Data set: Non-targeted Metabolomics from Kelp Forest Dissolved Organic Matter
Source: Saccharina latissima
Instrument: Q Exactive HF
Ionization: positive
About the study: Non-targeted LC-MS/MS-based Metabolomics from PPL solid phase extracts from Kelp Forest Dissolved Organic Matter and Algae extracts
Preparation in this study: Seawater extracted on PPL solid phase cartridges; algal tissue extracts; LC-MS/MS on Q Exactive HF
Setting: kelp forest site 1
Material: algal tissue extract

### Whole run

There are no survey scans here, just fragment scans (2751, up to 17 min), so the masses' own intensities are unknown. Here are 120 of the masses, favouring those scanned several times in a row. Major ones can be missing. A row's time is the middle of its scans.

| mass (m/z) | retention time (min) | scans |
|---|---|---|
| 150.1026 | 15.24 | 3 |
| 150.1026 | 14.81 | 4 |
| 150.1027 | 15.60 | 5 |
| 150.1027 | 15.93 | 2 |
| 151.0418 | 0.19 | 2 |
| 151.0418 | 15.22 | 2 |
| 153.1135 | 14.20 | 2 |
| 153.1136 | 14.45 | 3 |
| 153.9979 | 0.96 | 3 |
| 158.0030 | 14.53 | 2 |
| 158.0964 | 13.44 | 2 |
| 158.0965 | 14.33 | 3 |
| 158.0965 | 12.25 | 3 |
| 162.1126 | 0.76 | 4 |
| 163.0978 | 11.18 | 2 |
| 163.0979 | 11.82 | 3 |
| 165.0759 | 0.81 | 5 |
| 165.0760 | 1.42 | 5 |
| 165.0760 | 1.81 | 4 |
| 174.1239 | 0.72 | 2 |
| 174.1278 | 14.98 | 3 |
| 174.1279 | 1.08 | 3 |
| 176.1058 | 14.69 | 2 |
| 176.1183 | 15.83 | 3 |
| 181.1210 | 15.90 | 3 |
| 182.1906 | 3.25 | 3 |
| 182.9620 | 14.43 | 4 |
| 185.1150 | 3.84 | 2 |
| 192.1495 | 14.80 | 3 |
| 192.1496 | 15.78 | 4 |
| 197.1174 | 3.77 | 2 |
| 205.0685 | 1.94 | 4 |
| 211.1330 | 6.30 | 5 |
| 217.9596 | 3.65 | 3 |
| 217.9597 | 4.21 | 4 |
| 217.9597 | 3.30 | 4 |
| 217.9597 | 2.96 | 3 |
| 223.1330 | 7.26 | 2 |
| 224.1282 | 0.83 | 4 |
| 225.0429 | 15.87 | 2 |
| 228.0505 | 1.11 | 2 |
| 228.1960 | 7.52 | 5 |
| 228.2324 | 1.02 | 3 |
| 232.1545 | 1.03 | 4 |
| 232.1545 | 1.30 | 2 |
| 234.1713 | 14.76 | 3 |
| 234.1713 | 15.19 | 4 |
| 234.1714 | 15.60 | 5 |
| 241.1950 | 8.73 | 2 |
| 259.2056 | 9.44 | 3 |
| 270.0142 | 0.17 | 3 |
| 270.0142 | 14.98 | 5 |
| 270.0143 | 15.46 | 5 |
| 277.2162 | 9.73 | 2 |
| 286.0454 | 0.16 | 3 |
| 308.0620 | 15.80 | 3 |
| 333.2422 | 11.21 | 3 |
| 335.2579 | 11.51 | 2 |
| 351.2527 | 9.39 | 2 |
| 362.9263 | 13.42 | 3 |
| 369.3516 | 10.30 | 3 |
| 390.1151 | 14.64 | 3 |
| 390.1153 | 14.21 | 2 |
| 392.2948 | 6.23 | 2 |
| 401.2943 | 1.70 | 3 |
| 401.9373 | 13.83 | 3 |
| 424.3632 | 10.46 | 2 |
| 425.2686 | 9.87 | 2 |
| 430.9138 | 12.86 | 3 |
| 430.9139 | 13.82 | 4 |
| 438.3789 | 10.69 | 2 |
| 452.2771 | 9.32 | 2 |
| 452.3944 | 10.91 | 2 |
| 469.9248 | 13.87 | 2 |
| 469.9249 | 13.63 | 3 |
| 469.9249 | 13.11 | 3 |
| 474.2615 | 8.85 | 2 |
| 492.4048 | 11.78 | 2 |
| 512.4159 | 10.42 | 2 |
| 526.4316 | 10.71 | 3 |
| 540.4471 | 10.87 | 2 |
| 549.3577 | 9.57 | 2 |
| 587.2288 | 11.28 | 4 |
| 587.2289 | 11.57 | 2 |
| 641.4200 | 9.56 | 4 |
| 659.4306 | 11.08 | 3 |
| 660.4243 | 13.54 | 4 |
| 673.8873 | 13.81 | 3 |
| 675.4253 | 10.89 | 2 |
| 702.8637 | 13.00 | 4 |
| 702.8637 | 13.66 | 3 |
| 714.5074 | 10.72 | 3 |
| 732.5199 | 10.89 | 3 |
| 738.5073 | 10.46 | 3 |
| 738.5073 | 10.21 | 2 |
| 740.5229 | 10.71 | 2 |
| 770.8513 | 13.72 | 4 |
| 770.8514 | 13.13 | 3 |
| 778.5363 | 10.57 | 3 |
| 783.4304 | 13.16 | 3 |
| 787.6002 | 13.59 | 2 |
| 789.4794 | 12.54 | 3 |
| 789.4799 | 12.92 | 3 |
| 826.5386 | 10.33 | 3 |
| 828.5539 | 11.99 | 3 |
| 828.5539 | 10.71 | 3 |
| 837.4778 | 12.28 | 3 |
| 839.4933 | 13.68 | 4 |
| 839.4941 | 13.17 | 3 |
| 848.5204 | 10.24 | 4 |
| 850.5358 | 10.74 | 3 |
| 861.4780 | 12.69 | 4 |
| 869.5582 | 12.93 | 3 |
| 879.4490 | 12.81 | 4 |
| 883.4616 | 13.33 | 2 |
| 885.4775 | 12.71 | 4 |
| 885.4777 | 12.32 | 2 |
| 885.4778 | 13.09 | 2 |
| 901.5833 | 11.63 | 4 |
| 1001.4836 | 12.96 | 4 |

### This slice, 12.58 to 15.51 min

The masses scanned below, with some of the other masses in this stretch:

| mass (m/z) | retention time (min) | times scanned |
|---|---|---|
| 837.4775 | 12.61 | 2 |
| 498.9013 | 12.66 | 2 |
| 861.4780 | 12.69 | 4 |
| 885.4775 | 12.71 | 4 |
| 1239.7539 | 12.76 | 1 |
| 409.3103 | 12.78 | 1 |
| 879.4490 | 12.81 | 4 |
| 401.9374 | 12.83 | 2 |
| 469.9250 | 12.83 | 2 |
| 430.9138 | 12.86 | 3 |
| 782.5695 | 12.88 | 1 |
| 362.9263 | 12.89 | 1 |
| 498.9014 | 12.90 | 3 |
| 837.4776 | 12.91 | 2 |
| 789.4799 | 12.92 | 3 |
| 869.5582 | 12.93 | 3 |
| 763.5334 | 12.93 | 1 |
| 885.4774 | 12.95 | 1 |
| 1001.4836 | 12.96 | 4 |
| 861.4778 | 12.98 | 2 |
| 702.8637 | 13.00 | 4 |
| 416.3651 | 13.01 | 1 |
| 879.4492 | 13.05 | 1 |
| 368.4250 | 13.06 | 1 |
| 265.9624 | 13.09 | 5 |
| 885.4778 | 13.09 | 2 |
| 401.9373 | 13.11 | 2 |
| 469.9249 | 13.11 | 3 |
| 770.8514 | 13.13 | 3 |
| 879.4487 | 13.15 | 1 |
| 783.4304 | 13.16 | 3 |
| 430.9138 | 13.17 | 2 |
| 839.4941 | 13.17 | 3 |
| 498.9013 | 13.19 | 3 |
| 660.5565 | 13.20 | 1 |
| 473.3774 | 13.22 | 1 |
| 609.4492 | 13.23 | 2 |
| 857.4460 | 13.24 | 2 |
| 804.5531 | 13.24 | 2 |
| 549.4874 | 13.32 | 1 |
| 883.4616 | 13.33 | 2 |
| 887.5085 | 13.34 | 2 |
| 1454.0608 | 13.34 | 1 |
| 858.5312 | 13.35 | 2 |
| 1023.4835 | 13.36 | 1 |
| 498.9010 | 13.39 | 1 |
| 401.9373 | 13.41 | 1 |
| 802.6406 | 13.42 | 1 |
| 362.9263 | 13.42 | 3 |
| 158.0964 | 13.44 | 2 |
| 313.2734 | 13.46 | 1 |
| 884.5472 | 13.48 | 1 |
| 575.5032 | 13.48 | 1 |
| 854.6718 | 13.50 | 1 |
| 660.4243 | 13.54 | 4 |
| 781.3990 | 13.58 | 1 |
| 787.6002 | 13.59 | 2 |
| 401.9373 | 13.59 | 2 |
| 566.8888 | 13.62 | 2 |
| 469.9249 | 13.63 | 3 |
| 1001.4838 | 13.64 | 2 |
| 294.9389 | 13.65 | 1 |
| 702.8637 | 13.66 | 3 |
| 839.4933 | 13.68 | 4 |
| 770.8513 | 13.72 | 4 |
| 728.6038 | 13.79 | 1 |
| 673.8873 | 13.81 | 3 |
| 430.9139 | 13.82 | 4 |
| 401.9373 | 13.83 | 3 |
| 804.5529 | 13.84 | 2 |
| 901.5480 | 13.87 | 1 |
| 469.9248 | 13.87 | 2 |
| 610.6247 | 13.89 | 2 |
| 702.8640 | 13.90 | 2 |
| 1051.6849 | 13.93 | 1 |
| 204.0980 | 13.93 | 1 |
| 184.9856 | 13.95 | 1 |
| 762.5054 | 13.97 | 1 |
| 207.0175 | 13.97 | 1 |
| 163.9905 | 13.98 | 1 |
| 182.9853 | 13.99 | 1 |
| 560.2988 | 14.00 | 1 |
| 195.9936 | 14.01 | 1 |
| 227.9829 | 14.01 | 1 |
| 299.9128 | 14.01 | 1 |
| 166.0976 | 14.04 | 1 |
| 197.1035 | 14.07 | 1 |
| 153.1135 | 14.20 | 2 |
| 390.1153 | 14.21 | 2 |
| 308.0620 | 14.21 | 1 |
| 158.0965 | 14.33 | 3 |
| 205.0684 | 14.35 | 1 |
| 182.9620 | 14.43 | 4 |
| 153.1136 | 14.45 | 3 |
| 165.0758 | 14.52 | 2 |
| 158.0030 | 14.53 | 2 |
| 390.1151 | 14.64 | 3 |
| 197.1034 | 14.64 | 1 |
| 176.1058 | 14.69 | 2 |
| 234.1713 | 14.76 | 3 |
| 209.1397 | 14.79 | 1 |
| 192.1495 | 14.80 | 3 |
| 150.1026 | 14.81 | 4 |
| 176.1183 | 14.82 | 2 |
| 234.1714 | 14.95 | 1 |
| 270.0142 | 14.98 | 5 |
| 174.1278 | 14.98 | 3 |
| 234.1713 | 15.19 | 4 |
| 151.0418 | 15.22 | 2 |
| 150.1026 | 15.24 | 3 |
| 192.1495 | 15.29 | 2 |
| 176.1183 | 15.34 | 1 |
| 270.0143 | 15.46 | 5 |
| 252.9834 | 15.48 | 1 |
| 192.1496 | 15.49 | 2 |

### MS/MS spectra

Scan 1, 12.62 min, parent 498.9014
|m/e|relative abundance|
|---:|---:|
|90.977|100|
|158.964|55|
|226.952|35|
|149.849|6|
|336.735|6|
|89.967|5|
Reads as salt cluster ion. Confidence 0.96.

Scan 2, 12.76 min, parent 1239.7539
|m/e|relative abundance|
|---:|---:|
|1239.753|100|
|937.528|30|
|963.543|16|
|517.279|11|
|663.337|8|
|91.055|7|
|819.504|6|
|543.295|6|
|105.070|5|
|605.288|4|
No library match. No formula scored well. Small ions: 105.070 C8H9+, 91.055 C7H7+. Often a marker: 91.055 (benzyl or tropylium); isomers are possible.

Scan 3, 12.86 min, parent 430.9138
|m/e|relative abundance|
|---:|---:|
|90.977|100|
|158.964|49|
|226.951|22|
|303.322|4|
Reads as salt cluster ion. Confidence 0.84.

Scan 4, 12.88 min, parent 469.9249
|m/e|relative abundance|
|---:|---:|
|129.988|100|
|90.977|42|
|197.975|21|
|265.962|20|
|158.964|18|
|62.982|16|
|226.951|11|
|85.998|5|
Reads as inorganic or metal-containing ion. Confidence 0.80.

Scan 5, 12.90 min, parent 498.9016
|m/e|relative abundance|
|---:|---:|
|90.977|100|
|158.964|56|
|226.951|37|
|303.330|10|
Reads as salt cluster ion. Confidence 0.96.

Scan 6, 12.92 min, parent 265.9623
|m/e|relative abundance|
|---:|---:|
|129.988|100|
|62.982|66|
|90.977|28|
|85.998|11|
Reads as inorganic or metal-containing ion. Confidence 0.80.

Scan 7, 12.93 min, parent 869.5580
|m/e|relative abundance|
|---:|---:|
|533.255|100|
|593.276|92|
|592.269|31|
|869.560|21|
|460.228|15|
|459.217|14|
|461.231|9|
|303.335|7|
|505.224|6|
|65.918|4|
Best ion formula, uncertain: C55H73N4O5+. Confidence 0.51.
Ranked candidates for C55H72N4O5 [M+H]+:
0.13 C=Cc1c(C)c2cc3nc(c4c5[nH]c(cc6nc(cc1[nH]2)C(C)=C6CC)c(C)c5C(=O)C4C(=O)OC)C(CCC(=O)OCC=C(C)CCC=C(C)CCCC(C)CCCC(C)C)C3C (in silico)
0.87 none of these
Annotated peaks:
459.217 C29H31O5+
460.228 C32H30NO2+
505.224 C31H29N4O3+
533.255 C33H33N4O3+
592.269 C35H36N4O5+•
593.276 C35H37N4O5+
869.560 precursor

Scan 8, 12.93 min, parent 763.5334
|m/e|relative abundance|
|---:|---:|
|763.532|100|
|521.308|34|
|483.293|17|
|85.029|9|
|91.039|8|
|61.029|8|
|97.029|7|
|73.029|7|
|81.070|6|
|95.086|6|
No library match. No formula scored well. Small ions: 97.029 C5H5O2+, 95.086 C7H11+, 91.039 C3H7O3+, 85.029 C4H5O2+, 81.070 C6H9+, 73.029 C3H5O2+, 61.029 C2H5O2+.

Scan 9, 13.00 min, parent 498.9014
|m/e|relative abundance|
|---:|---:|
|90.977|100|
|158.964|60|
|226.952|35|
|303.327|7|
Reads as salt cluster ion. Confidence 0.96.

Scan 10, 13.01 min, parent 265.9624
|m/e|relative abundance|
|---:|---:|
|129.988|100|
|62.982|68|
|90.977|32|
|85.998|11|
Reads as inorganic or metal-containing ion. Confidence 0.80.

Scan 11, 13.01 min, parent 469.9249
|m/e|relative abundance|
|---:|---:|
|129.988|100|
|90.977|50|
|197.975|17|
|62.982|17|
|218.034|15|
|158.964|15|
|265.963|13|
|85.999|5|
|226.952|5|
Reads as inorganic or metal-containing ion. Confidence 0.80.

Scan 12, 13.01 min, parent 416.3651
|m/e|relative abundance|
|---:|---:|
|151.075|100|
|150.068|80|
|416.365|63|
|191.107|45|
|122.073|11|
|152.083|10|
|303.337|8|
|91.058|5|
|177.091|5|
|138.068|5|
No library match. Formula candidates: C24H51NO2P+, score 0.13.

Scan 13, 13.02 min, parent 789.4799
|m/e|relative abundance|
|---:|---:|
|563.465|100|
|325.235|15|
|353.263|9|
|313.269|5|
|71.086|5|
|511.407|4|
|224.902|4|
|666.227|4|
A weak lead: SQDG 30:0, C39H74O12S, [M+Na]+. Confidence 0.52.
Annotated peaks:
71.086 C5H11+
325.235 C17H34NaO4+

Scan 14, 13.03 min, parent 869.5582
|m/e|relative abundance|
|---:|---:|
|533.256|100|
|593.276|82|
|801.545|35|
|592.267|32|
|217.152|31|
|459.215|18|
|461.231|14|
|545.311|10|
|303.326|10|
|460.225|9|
Best ion formula, uncertain: C55H73N4O5+. Confidence 0.51.
Ranked candidates for C55H72N4O5 [M+H]+:
0.13 C=Cc1c(C)c2cc3nc(c4c5[nH]c(cc6nc(cc1[nH]2)C(C)=C6CC)c(C)c5C(=O)C4C(=O)OC)C(CCC(=O)OCC=C(C)CCC=C(C)CCCC(C)CCCC(C)C)C3C (in silico)
0.87 none of these
Annotated peaks:
460.225 C27H30N3O4+
533.256 C33H33N4O3+
593.276 C35H37N4O5+
801.545 C52H71N3O4+•

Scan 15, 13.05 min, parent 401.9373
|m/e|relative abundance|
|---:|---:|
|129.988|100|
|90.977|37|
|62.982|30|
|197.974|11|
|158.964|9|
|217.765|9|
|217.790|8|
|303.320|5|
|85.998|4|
Reads as inorganic or metal-containing ion. Confidence 0.80.

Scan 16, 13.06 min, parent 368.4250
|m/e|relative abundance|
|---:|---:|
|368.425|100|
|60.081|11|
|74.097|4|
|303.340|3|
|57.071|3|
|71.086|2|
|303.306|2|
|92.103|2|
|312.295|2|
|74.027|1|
Likely formula C25H54N ([M]+, ion C25H54N+). Confidence 0.77. Class: Organonitrogen compounds.
Ranked candidates for C25H54N [M]+:
0.47 docosyl(trimethyl)azanium, CCCCCCCCCCCCCCCCCCCCCC[N+](C)(C)C
0.53 none of these
Annotated peaks:
57.071 C4H9+
60.081 C3H10N+
71.086 C5H11+
74.097 C4H12N+
368.425 precursor

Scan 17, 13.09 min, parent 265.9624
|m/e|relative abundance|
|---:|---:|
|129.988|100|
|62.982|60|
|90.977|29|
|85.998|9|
Reads as inorganic or metal-containing ion. Confidence 0.80.

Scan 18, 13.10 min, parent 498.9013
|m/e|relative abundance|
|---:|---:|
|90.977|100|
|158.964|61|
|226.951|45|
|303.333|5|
Reads as salt cluster ion. Confidence 0.96.

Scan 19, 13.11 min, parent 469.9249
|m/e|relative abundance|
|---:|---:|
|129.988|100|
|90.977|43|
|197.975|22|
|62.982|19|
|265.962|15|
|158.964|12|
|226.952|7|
Reads as inorganic or metal-containing ion. Confidence 0.80.

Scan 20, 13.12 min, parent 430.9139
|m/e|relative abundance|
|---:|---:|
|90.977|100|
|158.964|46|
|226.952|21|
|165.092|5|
Reads as salt cluster ion. Confidence 0.84.

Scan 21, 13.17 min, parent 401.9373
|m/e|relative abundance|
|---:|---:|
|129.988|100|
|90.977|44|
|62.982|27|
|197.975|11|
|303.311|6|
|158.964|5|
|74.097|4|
Reads as inorganic or metal-containing ion. Confidence 0.80.

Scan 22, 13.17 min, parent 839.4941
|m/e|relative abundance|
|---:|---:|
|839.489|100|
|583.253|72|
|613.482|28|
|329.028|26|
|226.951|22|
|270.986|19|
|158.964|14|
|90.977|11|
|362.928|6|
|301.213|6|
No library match. No formula scored well.

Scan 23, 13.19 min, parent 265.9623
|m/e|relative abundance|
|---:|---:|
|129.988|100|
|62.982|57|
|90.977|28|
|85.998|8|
Reads as inorganic or metal-containing ion. Confidence 0.80.

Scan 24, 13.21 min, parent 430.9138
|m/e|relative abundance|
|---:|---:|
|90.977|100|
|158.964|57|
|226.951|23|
Reads as salt cluster ion. Confidence 0.84.

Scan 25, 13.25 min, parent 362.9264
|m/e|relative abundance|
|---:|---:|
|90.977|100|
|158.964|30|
Reads as salt cluster ion. Confidence 0.94.

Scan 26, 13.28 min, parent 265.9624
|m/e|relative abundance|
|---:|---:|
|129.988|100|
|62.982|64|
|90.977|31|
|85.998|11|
Reads as inorganic or metal-containing ion. Confidence 0.80.

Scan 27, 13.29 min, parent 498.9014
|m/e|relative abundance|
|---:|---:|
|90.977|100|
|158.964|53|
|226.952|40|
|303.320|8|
Reads as salt cluster ion. Confidence 0.96.

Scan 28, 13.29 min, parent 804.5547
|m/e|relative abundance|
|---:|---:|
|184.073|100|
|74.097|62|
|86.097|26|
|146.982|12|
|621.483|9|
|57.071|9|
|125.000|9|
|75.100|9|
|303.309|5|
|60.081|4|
Best ion formula, uncertain: C44H80NNaO8P+. Confidence 0.87. Class: Glycerophospholipids.
Annotated peaks:
57.071 C4H9+
60.081 C3H10N+
74.097 C4H12N+
86.097 C5H12N+
146.982 C2H5NaO4P+

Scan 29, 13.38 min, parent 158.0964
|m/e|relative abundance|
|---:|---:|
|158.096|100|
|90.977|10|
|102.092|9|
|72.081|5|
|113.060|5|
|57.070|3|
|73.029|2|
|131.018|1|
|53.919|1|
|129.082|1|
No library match. No formula scored well. Small ions: 57.070 C4H9+.

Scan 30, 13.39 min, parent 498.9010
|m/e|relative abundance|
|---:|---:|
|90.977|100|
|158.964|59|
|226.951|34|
Reads as salt cluster ion. Confidence 0.96.

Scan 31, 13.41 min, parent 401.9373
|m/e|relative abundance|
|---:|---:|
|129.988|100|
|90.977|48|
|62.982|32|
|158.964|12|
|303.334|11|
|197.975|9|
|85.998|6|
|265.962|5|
Reads as inorganic or metal-containing ion. Confidence 0.80.

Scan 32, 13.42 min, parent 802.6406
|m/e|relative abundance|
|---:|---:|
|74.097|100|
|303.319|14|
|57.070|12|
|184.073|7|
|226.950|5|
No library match. No formula scored well. Small ions: 74.097 C4H12N+, 57.070 C4H9+.

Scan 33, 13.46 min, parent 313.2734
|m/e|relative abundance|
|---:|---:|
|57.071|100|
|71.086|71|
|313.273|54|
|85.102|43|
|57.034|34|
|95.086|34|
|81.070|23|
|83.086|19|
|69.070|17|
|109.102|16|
Ion formula C19H37O3+; adduct and structure open. Confidence 1.00. Class: Glycerolipids.
Annotated peaks:
57.034 C3H5O+
57.071 C4H9+
69.070 C5H9+
71.086 C5H11+
81.070 C6H9+
83.086 C6H11+
85.102 C6H13+
95.086 C7H11+
109.102 C8H13+
313.273 precursor

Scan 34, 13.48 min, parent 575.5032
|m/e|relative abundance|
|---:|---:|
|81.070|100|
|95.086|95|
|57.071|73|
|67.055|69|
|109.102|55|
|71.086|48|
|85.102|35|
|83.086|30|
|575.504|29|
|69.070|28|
Ion formula C37H67O4+; adduct and structure open. Confidence 1.00.
Annotated peaks:
57.071 C4H9+
67.055 C5H7+
69.070 C5H9+
71.086 C5H11+
81.070 C6H9+
83.086 C6H11+
85.102 C6H13+
95.086 C7H11+
109.102 C8H13+
575.504 precursor

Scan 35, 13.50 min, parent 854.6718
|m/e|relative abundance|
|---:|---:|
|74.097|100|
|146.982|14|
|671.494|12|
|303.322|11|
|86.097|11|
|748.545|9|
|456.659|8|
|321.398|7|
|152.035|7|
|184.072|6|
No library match. No formula scored well. Small ions: 86.097 C5H12N+, 74.097 C4H12N+.

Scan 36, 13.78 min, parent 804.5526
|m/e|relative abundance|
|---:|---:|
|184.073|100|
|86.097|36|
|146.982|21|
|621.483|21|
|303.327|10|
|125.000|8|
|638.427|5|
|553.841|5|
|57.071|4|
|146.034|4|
Best ion formula, uncertain: C44H80NNaO8P+. Confidence 0.88. Class: Glycerophospholipids.
Annotated peaks:
57.071 C4H9+
86.097 C5H12N+
146.982 C2H5NaO4P+

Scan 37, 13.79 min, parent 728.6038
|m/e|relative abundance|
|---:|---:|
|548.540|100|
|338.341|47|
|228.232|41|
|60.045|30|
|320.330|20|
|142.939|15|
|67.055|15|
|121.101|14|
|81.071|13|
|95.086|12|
Ion formula C42H82NO8+; adduct and structure open.

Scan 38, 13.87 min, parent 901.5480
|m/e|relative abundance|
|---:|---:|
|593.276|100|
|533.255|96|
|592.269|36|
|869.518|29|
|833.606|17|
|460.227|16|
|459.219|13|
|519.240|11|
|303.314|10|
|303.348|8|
Likely formula C55H72N4O7 ([M+H]+, ion C55H73N4O7+). Confidence 0.77. Class: Tetrapyrroles and derivatives.
Annotated peaks:
533.255 C32H37O7+
592.269 C35H36N4O5+•
593.276 C35H37N4O5+

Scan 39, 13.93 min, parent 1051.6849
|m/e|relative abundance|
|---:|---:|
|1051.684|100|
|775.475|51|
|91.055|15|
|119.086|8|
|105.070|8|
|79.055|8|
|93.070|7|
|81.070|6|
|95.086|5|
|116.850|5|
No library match. No formula scored well. Small ions: 119.086 C9H11+, 105.070 C8H9+, 95.086 C7H11+, 93.070 C7H9+, 91.055 C7H7+, 81.070 C6H9+, 79.055 C6H7+. Often a marker: 91.055 (benzyl or tropylium); isomers are possible.

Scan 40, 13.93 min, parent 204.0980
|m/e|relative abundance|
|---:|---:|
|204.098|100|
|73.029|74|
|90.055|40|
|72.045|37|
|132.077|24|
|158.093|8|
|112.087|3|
Best ion formula, uncertain: C7H14N3O4+. Confidence 0.82.
Annotated peaks:
72.045 C3H6NO+ loss of C4H8N2O3
73.029 C3H5O2+ loss of C4H9N3O2
90.055 C3H8NO2+ loss of C4H6N2O2
112.087 C5H10N3+ loss of C2H4O4
132.077 C4H10N3O2+ loss of C3H4O2
158.093 C6H12N3O2+ loss of CH2O2
204.098 precursor

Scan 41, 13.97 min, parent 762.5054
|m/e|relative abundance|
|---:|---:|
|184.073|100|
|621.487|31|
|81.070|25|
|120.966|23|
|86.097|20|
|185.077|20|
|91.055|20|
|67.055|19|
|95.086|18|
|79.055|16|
Ion formula C41H74NNaO8P+; adduct and structure open. This ion alone may not settle the call. Confidence 0.98.
Annotated peaks:
67.055 C5H7+
79.055 C6H7+
81.070 C6H9+
86.097 C5H12N+
91.055 C7H7+
95.086 C7H11+
621.487 C39H66NaO4+ loss of C2H8NO4P

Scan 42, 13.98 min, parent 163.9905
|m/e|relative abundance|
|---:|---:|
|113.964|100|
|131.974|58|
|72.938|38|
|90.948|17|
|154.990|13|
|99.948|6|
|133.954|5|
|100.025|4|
Reads as inorganic or metal-containing ion. Confidence 0.80.

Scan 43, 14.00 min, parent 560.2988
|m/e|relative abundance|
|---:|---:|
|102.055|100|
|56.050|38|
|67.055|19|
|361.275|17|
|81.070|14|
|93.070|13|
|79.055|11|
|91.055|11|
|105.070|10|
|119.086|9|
Likely formula C27H46NO9P ([M+H]+, ion C27H47NO9P+). Confidence 0.92. Class: Glycerophospholipids.
Annotated peaks:
56.050 C3H6N+
67.055 C5H7+
79.055 C6H7+
81.070 C6H9+
91.055 C7H7+
93.070 C7H9+
102.055 C4H8NO2+
105.070 C8H9+
119.086 C9H11+
361.275 C23H37O3+ loss of C4H10NO6P

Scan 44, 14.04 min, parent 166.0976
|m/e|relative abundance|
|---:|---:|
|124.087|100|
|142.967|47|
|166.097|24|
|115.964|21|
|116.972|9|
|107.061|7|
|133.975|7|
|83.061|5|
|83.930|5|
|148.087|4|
Likely formula C8H11N3O ([M+H]+, ion C8H12N3O+). Confidence 0.90.
Annotated peaks:
83.061 C4H7N2+ loss of C4H5NO
107.061 C6H7N2+ loss of C2H5NO
124.087 C6H10N3+ loss of C2H2O
148.087 C8H10N3+ loss of H2O
166.097 precursor

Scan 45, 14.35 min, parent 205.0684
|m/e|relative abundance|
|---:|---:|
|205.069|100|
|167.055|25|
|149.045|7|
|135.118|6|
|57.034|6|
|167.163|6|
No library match. Formula candidates: C6H14NaO6+, score 0.24.

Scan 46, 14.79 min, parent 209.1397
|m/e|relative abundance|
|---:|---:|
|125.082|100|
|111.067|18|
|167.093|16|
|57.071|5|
Best ion formula, uncertain: C10H17N4O+. Confidence 0.64.
Annotated peaks:
57.071 C4H9+ loss of C6H8N4O
111.067 C4H7N4+ loss of C6H10O
125.082 C5H9N4+ loss of C5H8O
167.093 C7H11N4O+ loss of C3H6

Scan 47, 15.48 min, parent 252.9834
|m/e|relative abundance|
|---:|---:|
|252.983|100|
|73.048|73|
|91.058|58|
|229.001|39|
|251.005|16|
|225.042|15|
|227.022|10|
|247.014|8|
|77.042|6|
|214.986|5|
Reads as metal adduct ion. Confidence 0.91.

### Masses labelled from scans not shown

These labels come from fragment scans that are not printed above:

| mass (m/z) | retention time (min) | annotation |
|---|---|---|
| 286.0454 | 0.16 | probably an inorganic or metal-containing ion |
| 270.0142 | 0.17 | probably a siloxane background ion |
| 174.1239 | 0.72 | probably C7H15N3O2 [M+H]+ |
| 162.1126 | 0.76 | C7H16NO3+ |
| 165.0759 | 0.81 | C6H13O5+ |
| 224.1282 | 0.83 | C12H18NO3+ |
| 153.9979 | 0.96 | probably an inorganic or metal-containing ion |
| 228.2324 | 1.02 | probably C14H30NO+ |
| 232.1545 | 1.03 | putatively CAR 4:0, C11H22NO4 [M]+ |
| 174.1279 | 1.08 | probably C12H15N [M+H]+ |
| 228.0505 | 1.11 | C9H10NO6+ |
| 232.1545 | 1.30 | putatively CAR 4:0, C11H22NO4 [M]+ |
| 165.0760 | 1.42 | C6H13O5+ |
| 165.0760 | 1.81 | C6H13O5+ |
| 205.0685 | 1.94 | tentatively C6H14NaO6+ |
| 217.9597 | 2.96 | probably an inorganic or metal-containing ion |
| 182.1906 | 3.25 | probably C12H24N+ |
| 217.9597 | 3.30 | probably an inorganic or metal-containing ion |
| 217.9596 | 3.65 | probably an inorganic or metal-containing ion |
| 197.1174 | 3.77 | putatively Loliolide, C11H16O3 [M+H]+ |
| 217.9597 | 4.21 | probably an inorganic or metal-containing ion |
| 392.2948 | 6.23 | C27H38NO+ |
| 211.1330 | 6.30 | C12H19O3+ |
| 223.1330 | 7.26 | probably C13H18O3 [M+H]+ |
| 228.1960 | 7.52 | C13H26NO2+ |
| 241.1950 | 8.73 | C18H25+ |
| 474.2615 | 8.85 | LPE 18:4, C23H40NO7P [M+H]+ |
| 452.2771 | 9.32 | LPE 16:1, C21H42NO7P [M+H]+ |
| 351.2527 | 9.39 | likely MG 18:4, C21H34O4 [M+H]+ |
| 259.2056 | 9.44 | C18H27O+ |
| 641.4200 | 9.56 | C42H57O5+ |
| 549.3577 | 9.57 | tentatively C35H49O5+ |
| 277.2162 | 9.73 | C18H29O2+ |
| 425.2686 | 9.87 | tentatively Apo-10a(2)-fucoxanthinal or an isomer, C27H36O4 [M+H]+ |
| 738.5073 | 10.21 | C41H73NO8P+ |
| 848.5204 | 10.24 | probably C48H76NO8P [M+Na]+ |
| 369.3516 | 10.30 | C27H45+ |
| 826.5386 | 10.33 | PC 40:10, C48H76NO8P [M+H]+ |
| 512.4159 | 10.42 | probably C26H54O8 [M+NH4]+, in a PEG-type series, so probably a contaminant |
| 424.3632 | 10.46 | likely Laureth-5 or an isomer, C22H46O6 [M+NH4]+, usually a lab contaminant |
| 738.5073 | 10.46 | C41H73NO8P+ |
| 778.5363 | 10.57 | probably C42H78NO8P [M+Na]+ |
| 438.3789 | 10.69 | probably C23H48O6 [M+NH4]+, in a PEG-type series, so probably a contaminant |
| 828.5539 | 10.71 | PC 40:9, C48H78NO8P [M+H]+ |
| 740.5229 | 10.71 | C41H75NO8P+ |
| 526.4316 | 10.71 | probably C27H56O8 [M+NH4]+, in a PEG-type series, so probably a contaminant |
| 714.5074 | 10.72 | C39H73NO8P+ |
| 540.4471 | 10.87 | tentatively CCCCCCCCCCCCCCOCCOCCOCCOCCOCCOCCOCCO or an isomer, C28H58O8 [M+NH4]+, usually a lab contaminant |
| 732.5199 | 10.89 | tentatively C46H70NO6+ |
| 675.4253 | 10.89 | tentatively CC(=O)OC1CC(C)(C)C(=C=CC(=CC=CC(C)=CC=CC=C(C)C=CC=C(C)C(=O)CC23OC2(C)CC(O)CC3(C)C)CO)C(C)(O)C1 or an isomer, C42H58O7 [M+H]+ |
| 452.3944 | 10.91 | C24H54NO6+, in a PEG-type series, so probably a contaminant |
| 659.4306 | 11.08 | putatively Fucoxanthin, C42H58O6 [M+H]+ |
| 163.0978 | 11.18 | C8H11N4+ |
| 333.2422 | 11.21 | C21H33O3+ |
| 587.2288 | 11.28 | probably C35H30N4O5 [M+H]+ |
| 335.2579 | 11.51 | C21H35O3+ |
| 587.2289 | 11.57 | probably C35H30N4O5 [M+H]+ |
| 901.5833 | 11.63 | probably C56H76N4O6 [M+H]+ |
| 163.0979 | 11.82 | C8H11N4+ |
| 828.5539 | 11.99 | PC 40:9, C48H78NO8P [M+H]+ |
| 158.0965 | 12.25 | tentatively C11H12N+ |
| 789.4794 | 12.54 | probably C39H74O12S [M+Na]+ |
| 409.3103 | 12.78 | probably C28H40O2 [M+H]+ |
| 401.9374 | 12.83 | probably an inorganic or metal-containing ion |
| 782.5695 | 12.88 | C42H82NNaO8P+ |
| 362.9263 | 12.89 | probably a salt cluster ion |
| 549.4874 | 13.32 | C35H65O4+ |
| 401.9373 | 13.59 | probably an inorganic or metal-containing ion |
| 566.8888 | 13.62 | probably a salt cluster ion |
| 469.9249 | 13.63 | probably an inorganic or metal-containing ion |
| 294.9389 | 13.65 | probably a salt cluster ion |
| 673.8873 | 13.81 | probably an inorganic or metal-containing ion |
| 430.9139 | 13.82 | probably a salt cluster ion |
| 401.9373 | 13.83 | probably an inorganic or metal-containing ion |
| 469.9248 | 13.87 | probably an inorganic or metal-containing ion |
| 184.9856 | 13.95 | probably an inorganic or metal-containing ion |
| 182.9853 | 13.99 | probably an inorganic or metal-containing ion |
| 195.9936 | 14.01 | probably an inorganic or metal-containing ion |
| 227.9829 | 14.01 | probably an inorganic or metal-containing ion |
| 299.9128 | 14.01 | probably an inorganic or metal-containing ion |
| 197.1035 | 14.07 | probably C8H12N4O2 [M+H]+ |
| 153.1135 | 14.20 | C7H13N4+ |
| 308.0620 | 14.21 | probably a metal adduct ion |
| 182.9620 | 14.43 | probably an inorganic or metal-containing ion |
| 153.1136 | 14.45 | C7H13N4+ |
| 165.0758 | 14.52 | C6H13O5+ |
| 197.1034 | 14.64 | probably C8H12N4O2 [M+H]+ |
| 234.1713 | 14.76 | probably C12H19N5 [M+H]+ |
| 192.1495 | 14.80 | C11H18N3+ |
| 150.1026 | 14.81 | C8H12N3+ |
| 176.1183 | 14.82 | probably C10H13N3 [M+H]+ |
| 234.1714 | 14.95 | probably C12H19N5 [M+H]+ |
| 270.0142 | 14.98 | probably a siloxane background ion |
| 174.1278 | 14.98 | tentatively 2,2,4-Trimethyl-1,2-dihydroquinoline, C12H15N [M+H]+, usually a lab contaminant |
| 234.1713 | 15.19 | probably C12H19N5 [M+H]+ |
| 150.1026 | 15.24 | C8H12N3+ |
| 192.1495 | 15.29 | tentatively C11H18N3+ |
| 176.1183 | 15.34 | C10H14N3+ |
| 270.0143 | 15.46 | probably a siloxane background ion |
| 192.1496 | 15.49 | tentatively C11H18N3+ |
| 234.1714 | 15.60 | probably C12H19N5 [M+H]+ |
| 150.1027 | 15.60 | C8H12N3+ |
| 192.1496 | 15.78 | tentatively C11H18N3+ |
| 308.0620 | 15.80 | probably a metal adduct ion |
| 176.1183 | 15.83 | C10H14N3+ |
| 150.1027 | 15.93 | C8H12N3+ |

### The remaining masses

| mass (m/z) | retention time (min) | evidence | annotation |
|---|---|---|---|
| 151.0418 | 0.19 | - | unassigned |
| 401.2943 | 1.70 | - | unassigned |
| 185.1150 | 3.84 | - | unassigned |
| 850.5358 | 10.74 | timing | probably [M+Na]+ of the molecule that gives 828.5539 (PC 40:9) |
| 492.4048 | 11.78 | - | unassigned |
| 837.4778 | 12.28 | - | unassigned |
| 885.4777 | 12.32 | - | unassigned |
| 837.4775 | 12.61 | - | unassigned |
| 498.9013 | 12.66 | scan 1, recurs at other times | probably a salt cluster ion (perhaps background, or a peak's tail) |
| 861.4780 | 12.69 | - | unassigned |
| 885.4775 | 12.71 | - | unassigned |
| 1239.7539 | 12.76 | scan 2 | unassigned |
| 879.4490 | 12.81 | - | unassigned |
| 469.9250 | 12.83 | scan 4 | probably an inorganic or metal-containing ion |
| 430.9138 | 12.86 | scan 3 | probably a salt cluster ion |
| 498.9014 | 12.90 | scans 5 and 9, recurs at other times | probably a salt cluster ion (perhaps background, or a peak's tail) |
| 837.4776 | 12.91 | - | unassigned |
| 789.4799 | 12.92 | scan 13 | tentatively SQDG 30:0, C39H74O12S [M+Na]+ |
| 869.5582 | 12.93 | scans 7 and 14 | tentatively C55H73N4O5+ |
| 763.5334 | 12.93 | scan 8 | unassigned |
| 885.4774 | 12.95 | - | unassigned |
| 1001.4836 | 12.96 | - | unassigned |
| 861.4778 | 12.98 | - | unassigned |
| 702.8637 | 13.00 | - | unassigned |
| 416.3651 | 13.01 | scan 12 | unassigned |
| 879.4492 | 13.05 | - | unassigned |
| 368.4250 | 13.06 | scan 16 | probably C25H54N [M]+ |
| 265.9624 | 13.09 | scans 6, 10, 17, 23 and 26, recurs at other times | probably an inorganic or metal-containing ion (perhaps background, or a peak's tail) |
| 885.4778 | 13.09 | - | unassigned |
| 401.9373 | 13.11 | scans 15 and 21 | probably an inorganic or metal-containing ion |
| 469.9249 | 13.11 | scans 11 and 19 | probably an inorganic or metal-containing ion |
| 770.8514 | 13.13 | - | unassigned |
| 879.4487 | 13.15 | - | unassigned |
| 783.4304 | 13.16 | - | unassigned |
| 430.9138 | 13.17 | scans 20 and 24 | probably a salt cluster ion |
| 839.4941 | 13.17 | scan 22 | unassigned |
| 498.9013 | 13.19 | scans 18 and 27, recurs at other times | probably a salt cluster ion (perhaps background, or a peak's tail) |
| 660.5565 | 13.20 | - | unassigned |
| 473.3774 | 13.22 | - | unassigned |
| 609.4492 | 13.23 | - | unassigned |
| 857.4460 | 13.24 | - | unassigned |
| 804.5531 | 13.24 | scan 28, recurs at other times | tentatively C44H80NNaO8P+ (perhaps background, or a peak's tail) |
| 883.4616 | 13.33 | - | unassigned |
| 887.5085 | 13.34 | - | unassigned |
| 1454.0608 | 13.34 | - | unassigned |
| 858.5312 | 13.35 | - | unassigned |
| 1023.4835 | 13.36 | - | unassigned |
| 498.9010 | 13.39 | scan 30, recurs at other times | probably a salt cluster ion (perhaps background, or a peak's tail) |
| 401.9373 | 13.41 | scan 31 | probably an inorganic or metal-containing ion |
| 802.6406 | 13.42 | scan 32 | unassigned |
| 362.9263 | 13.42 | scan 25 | probably a salt cluster ion |
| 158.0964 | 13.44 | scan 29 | unassigned |
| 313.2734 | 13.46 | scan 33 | C19H37O3+ |
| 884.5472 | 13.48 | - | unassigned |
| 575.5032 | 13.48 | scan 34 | C37H67O4+ |
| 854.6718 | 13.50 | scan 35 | unassigned |
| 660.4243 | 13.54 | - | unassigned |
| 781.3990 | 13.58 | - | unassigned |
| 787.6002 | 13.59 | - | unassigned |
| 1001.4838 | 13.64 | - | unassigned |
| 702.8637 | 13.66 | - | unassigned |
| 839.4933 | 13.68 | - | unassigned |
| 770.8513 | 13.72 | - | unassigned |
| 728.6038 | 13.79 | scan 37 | probably C42H82NO8+ |
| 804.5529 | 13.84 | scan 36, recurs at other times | tentatively C44H80NNaO8P+ (perhaps background, or a peak's tail) |
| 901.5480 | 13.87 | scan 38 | probably C55H72N4O7 [M+H]+ |
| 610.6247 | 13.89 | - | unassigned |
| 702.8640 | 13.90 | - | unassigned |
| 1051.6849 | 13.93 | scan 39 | unassigned |
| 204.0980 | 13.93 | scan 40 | tentatively C7H14N3O4+ |
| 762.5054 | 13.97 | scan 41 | probably C41H74NNaO8P+ |
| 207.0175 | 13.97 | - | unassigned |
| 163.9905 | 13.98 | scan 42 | probably an inorganic or metal-containing ion |
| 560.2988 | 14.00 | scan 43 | probably C27H46NO9P [M+H]+ |
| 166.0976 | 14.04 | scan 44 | probably C8H11N3O [M+H]+ |
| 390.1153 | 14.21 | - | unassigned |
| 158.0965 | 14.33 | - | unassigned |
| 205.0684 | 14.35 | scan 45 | unassigned |
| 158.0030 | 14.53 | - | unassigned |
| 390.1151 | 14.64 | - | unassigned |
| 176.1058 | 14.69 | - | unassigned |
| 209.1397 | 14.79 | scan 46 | tentatively C10H17N4O+ |
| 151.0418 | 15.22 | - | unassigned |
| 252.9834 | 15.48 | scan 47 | probably a metal adduct ion |
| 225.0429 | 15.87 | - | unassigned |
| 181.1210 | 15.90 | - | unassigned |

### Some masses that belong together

- At 10.71 min, 2 masses probably come from one molecule, PC 40:9 (C48H78NO8P): 828.5539 [M+H]+ and 850.5358 [M+Na]+.